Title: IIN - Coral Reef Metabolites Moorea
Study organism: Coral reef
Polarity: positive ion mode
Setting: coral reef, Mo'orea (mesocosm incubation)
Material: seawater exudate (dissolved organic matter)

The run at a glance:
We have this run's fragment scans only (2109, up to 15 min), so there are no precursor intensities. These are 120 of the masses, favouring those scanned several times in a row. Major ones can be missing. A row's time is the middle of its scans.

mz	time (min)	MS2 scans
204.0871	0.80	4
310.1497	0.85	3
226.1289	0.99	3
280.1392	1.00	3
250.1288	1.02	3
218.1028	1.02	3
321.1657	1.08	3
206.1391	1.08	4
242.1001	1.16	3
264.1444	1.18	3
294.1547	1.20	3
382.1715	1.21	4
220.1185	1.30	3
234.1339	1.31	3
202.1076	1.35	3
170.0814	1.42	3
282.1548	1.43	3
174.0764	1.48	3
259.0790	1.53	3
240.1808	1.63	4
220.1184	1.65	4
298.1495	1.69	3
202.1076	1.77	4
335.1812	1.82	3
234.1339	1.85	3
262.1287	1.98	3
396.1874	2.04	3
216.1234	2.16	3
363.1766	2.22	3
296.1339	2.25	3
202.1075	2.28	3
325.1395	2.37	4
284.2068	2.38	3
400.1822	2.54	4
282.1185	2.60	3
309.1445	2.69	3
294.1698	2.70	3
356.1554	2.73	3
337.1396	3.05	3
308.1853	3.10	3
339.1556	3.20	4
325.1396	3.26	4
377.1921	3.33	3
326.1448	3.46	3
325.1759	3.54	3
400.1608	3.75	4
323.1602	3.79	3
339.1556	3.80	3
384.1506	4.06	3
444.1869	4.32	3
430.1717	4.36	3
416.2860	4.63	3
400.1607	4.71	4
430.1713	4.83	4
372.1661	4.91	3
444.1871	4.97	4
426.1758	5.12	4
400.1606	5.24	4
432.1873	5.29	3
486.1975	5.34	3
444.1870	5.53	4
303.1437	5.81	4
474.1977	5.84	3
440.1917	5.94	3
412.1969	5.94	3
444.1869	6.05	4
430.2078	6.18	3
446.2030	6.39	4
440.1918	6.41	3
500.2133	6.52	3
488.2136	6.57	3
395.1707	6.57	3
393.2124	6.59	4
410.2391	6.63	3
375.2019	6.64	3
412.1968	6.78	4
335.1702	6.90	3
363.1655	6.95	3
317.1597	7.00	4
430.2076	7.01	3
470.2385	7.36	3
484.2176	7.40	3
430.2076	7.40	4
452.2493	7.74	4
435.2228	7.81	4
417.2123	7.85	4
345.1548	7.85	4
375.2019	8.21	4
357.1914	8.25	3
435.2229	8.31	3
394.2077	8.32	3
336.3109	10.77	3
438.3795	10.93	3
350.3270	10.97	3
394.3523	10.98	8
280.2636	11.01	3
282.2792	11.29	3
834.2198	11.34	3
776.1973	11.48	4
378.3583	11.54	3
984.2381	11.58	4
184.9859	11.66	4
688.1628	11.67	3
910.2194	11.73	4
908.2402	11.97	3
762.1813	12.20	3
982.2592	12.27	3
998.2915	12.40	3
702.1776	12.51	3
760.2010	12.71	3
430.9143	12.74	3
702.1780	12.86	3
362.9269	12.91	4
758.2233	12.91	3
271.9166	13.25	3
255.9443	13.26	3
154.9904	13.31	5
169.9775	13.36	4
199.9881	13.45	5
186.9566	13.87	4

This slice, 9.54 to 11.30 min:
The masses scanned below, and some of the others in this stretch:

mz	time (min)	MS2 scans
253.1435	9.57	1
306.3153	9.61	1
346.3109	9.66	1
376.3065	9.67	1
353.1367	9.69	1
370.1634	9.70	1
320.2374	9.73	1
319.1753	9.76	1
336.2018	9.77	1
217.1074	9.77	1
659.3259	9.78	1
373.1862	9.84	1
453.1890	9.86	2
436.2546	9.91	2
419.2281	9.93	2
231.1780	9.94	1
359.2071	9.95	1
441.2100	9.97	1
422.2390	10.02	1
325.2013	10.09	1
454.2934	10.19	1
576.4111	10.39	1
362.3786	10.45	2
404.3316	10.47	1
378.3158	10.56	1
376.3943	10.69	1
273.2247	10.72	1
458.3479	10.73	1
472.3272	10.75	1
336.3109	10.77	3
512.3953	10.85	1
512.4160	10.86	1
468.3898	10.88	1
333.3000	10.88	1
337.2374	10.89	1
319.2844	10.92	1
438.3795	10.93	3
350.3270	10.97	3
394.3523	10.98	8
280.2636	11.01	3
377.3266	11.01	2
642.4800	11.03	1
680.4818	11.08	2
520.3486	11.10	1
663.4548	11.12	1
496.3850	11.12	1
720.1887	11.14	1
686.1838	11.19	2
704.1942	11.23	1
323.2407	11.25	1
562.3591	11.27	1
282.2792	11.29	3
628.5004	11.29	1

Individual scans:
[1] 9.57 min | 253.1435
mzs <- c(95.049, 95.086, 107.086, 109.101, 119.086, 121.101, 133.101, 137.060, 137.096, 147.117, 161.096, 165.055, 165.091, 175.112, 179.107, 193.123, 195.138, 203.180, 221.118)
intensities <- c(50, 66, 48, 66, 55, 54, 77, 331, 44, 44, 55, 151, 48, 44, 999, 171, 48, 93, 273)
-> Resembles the [M+H]+ spectrum of Methyl jasmonate (CCC=CCC1C(=O)CCC1CC(=O)OC, m/z 225.1485); the precursor differs by +CO. Formula C14H20O4, [M+H]+. The link is tentative.
Assigned peaks:
  221.118 C13H17O3+ (CH4O lost)
  193.123 C12H17O2+ (C2H4O2 lost)
  179.107 C11H15O2+ (C3H6O2 lost)
  175.112 C12H15O+ (C2H6O3 lost)
  165.091 C10H13O2+ (C4H8O2 lost)
  165.055 C9H9O3+ (C5H12O lost)
  161.096 C11H13O+ (C3H8O3 lost)
  147.117 C11H15+
  137.096 C9H13O+
  137.060 C8H9O2+
  133.101 C10H13+
  121.101 C9H13+
  119.086 C9H11+
  109.101 C8H13+
  107.086 C8H11+
  95.086 C7H11+
  95.049 C6H7O+

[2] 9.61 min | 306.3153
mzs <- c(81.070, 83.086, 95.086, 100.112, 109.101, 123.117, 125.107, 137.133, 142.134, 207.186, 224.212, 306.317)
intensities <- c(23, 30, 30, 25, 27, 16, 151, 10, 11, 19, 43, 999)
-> Small ions: 137.133 C10H17+, 123.117 C9H15+, 109.101 C8H13+, 100.112 C6H14N+, 95.086 C7H11+, 83.086 C6H11+, 81.070 C6H9+.

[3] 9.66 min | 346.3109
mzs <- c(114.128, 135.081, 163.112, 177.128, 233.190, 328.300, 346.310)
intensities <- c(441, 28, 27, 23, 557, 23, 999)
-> Likely formula C23H39NO ([M+H]+, ion C23H40NO+). (p = 0.74).
Assigned peaks:
  346.310 C23H40NO+ (precursor)
  328.300 C23H38N+ (H2O lost)
  233.190 C16H25O+
  177.128 C12H17O+
  163.112 C11H15O+
  135.081 C9H11O+
  114.128 C7H16N+

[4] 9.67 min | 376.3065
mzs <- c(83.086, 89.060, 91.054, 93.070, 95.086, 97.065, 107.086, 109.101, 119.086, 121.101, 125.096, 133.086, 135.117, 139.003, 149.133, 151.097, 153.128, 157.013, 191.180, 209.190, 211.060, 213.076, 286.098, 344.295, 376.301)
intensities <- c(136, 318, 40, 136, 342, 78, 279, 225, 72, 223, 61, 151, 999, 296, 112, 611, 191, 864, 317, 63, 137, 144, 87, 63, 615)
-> Small ions: 157.013 C6H5O5+, 153.128 C10H17O+, 151.097 C6H15O4+, 149.133 C11H17+, 135.117 C10H15+, 133.086 C6H13O3+, 125.096 C8H13O+, 121.101 C9H13+, 119.086 C9H11+, 109.101 C8H13+, 107.086 C8H11+, 97.065 C6H9O+, 95.086 C7H11+, 93.070 C7H9+, 89.060 C4H9O2+, 83.086 C6H11+.

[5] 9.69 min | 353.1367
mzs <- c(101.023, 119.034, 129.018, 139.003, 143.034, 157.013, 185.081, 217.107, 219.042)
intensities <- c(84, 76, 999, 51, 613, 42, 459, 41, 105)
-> Small ions: 143.034 C6H7O4+, 129.018 C5H5O4+, 119.034 C4H7O4+, 101.023 C4H5O3+. Formula candidates: C14H26O8P+, score 0.49; C19H22NaO5+, score 0.20.

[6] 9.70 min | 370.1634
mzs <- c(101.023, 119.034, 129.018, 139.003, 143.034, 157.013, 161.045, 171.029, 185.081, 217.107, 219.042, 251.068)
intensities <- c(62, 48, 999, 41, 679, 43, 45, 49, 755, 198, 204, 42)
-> Small ions: 143.034 C6H7O4+, 129.018 C5H5O4+, 101.023 C4H5O3+. Formula candidates: C14H29NO8P+, score 0.13; C19H25NNaO5+, score 0.11.

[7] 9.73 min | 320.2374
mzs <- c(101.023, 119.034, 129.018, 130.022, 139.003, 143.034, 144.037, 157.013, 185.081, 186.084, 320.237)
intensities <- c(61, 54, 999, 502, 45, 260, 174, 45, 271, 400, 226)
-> Small ions: 119.034 C4H7O4+, 101.023 C4H5O3+.

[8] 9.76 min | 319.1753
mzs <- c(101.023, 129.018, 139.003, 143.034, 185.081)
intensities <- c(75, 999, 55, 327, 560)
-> Likely formula C15H26O7 ([M+H]+, ion C15H27O7+). (p = 1.00). Likely class: Carboxylic acids and derivatives.
Ranked candidates for C15H26O7 [M+H]+:
  CCCCOC(=O)CC(O)(CC(=O)OCCCC)C(=O)OC (in silico): 0.12
  CCCCOC(=O)CC(O)(CC(=O)OC)C(=O)OCCCC (in silico): 0.07
  CCCCOC(CC(=O)OC)(CC(=O)OCCC)C(=O)OC: 0.03
  other: 0.78
Assigned peaks:
  185.081 C9H13O4+
  143.034 C6H7O4+
  129.018 C5H5O4+
  101.023 C4H5O3+

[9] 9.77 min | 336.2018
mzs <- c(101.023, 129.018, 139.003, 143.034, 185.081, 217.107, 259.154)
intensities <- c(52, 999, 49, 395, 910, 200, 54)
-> Appears at about the same time as scan 8, and together they fit one molecule, C15H26O7, as [M+H]+ there and [M+NH4]+ here. That would make the ion C15H30NO7+.
Ranked candidates for C15H26O7 [M+NH4]+:
  CCCCOC(=O)CC(O)(CC(=O)OCCCC)C(=O)OC (in silico): 0.08
  CCCCOC(=O)CC(O)(CC(=O)OC)C(=O)OCCCC (in silico): 0.04
  other: 0.88
Assigned peaks:
  259.154 C13H23O5+ (C2H7NO2 lost)
  217.107 C10H17O5+
  143.034 C6H7O4+
  129.018 C5H5O4+
  101.023 C4H5O3+

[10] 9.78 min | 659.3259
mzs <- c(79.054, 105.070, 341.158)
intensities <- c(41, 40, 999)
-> Comes out with scan 8, and together they fit one molecule, C15H26O7, as [M+H]+ there and [2M+Na]+ here. So this ion is probably C30H52NaO14+.
Assigned peaks:
  341.158 C15H26NaO7+
  105.070 C8H9+
  79.054 C6H7+

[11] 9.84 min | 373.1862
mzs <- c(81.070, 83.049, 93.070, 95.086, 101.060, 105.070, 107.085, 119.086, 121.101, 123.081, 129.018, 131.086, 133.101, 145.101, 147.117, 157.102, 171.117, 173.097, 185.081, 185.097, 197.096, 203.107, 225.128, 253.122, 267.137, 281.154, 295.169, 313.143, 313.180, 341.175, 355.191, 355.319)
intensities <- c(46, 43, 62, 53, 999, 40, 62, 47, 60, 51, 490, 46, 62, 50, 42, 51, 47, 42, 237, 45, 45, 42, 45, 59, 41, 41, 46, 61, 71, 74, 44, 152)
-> Formula candidates: C18H29O8+, score 0.63. Under C18H29O8+: fragment formulas: 253.122 C17H17O2+, 225.128 C16H17O+, 203.107 C13H15O2+, 197.096 C14H13O+, 185.097 C13H13O+, 185.081 C9H13O4+, 173.097 C12H13O+, 171.117 C13H15+, 157.102 C12H13+, 147.117 C11H15+, 145.101 C11H13+, 133.101 C10H13+, 131.086 C10H11+, 129.018 C5H5O4+, 123.081 C8H11O+, 121.101 C9H13+, 119.086 C9H11+, 107.085 C8H11+, 105.070 C8H9+, 101.060 C5H9O2+, 95.086 C7H11+, 93.070 C7H9+, 83.049 C5H7O+, 81.070 C6H9+.

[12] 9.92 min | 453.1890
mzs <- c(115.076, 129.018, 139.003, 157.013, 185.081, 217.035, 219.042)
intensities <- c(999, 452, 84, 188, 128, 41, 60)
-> Small ions: 157.013 C6H5O5+, 129.018 C5H5O4+, 115.076 C6H11O2+. Formula candidates: C19H34O10P+, score 0.46; C24H30NaO7+, score 0.39.

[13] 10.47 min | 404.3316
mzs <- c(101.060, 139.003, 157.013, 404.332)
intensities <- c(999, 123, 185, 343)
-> Small ions: 157.013 C6H5O5+, 101.060 C5H9O2+.

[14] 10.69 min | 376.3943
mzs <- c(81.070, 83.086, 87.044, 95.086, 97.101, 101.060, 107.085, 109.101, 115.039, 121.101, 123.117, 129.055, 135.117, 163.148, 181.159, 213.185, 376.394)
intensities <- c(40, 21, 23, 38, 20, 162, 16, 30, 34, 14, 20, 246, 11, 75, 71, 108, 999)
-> Small ions: 163.148 C12H19+, 129.055 C6H9O3+, 123.117 C9H15+, 121.101 C9H13+, 115.039 C5H7O3+, 109.101 C8H13+, 107.085 C8H11+, 101.060 C5H9O2+, 97.101 C7H13+, 95.086 C7H11+, 87.044 C4H7O2+, 83.086 C6H11+, 81.070 C6H9+.

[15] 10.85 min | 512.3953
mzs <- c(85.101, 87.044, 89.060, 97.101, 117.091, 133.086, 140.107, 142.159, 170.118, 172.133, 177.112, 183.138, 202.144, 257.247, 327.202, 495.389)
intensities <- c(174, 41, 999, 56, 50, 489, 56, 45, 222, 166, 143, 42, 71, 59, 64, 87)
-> Best ion formula, uncertain: C29H54NO6+. (p = 0.75).
Assigned peaks:
  257.247 C16H33O2+
  202.144 C10H20NO3+
  183.138 C11H19O2+
  172.133 C9H18NO2+
  170.118 C9H16NO2+
  142.159 C9H20N+
  140.107 C8H14NO+
  117.091 C6H13O2+
  97.101 C7H13+
  87.044 C4H7O2+
  85.101 C6H13+

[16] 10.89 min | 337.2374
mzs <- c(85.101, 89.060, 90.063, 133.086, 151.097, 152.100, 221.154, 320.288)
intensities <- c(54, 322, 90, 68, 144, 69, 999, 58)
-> Likely formula C20H32O4 ([M+H]+, ion C20H33O4+). (p = 0.89).
Assigned peaks:
  221.154 C14H21O2+
  151.097 C6H15O4+
  85.101 C6H13+

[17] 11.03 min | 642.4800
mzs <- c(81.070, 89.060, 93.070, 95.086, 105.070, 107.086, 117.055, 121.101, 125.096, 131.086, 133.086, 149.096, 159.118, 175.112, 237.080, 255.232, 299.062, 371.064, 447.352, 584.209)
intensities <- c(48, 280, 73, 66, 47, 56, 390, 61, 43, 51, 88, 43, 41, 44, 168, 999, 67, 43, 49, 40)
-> Best ion formula, uncertain: C32H68NO11+. The call may need more than this one scan. (p = 0.61).
Assigned peaks:
  255.232 C16H31O2+
  175.112 C12H15O+
  149.096 C10H13O+
  133.086 C6H13O3+
  131.086 C10H11+
  125.096 C8H13O+
  121.101 C9H13+
  117.055 C5H9O3+
  107.086 C8H11+
  105.070 C8H9+
  95.086 C7H11+
  93.070 C7H9+
  89.060 C4H9O2+
  81.070 C6H9+

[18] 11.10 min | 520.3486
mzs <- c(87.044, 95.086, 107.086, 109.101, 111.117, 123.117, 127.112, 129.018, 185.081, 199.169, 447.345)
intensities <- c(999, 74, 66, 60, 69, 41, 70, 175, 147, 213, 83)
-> Formula candidates: C26H50NO9+, score 0.79. Under C26H50NO9+: peaks explained: 199.169 C12H23O2+, 185.081 C9H13O4+, 129.018 C5H5O4+, 127.112 C8H15O+, 123.117 C9H15+, 111.117 C8H15+, 109.101 C8H13+, 107.086 C8H11+, 95.086 C7H11+, 87.044 C4H7O2+.

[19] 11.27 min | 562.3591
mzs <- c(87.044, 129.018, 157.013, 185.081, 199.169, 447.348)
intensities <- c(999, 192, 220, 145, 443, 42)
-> Formula candidates: C28H52NO10+, score 0.81. Under C28H52NO10+: peaks explained: 199.169 C12H23O2+, 185.081 C9H13O4+, 157.013 C6H5O5+, 129.018 C5H5O4+, 87.044 C4H7O2+.

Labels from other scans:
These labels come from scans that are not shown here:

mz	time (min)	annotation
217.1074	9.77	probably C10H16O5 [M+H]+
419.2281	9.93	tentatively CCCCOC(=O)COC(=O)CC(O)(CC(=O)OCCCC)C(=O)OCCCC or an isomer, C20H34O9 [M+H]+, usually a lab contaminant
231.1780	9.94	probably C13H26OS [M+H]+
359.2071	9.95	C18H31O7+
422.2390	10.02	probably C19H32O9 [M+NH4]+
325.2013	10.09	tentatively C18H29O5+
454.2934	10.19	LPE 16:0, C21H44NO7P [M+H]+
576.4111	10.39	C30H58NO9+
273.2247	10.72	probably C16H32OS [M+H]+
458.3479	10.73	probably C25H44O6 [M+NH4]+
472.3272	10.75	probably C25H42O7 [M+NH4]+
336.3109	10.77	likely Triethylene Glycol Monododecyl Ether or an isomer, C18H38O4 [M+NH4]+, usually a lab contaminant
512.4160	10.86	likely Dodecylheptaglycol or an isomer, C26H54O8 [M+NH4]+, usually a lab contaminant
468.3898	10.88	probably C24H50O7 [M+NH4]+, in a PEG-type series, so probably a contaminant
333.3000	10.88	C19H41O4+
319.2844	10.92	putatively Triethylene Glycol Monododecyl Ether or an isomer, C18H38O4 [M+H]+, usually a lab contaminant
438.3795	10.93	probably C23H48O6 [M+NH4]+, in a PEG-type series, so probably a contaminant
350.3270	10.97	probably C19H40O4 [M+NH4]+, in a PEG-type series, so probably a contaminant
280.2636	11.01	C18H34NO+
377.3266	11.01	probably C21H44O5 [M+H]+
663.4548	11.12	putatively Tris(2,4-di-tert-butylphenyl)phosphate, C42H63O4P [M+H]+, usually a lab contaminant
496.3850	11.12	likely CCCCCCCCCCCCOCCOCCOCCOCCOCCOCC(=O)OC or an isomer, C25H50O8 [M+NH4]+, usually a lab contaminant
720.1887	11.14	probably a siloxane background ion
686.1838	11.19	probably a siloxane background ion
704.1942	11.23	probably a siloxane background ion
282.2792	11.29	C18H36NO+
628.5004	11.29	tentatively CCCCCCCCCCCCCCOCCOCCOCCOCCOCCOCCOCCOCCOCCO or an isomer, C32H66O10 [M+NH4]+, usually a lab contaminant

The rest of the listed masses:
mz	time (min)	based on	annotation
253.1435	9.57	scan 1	probably C14H20O4 [M+H]+
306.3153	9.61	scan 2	unknown
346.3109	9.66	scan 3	probably C23H39NO [M+H]+
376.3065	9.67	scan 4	unknown
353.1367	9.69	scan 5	unknown
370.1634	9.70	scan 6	unknown
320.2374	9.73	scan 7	unknown
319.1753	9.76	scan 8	probably C15H26O7 [M+H]+
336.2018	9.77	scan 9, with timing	probably [M+NH4]+ of the molecule that gives 319.1753 (C15H26O7)
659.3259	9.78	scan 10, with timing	probably [2M+Na]+ of the molecule that gives 319.1753 (C15H26O7)
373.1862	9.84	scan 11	unknown
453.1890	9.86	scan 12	unknown
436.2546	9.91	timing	probably [M+NH4]+ of the molecule that gives 419.2281 (C20H34O9), usually a lab contaminant
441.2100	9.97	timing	probably [M+Na]+ of the molecule that gives 419.2281 (C20H34O9), usually a lab contaminant
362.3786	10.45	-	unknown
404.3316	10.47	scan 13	unknown
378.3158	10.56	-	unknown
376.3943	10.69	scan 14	unknown
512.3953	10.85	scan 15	tentatively C29H54NO6+
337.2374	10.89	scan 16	probably C20H32O4 [M+H]+
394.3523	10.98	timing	probably [M+NH4]+ of the molecule that gives 377.3266 (C21H44O5)
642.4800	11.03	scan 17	tentatively C32H68NO11+
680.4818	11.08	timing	probably [M+NH4]+ of the molecule that gives 663.4548 (putatively Tris(2,4-di-tert-butylphenyl)phosphate), usually a lab contaminant
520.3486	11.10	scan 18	unknown
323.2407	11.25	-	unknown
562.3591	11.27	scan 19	unknown

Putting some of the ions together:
- At 9.76 min, 3 masses probably come from one molecule, C15H26O7: 319.1753 [M+H]+, 336.2018 [M+NH4]+ and 659.3259 [2M+Na]+.
- At 9.93 min, 3 masses probably come from one molecule, tentatively CCCCOC(=O)COC(=O)CC(O)(CC(=O)OCCCC)C(=O)OCCCC or an isomer (C20H34O9), usually a lab contaminant: 419.2281 [M+H]+, 441.2100 [M+Na]+ and 436.2546 [M+NH4]+.
- At 11.01 min, 2 masses probably come from one molecule, C21H44O5: 377.3266 [M+H]+ and 394.3523 [M+NH4]+.
- At 11.12 min, 2 masses probably come from one molecule, putatively Tris(2,4-di-tert-butylphenyl)phosphate (C42H63O4P), usually a lab contaminant: 663.4548 [M+H]+ and 680.4818 [M+NH4]+.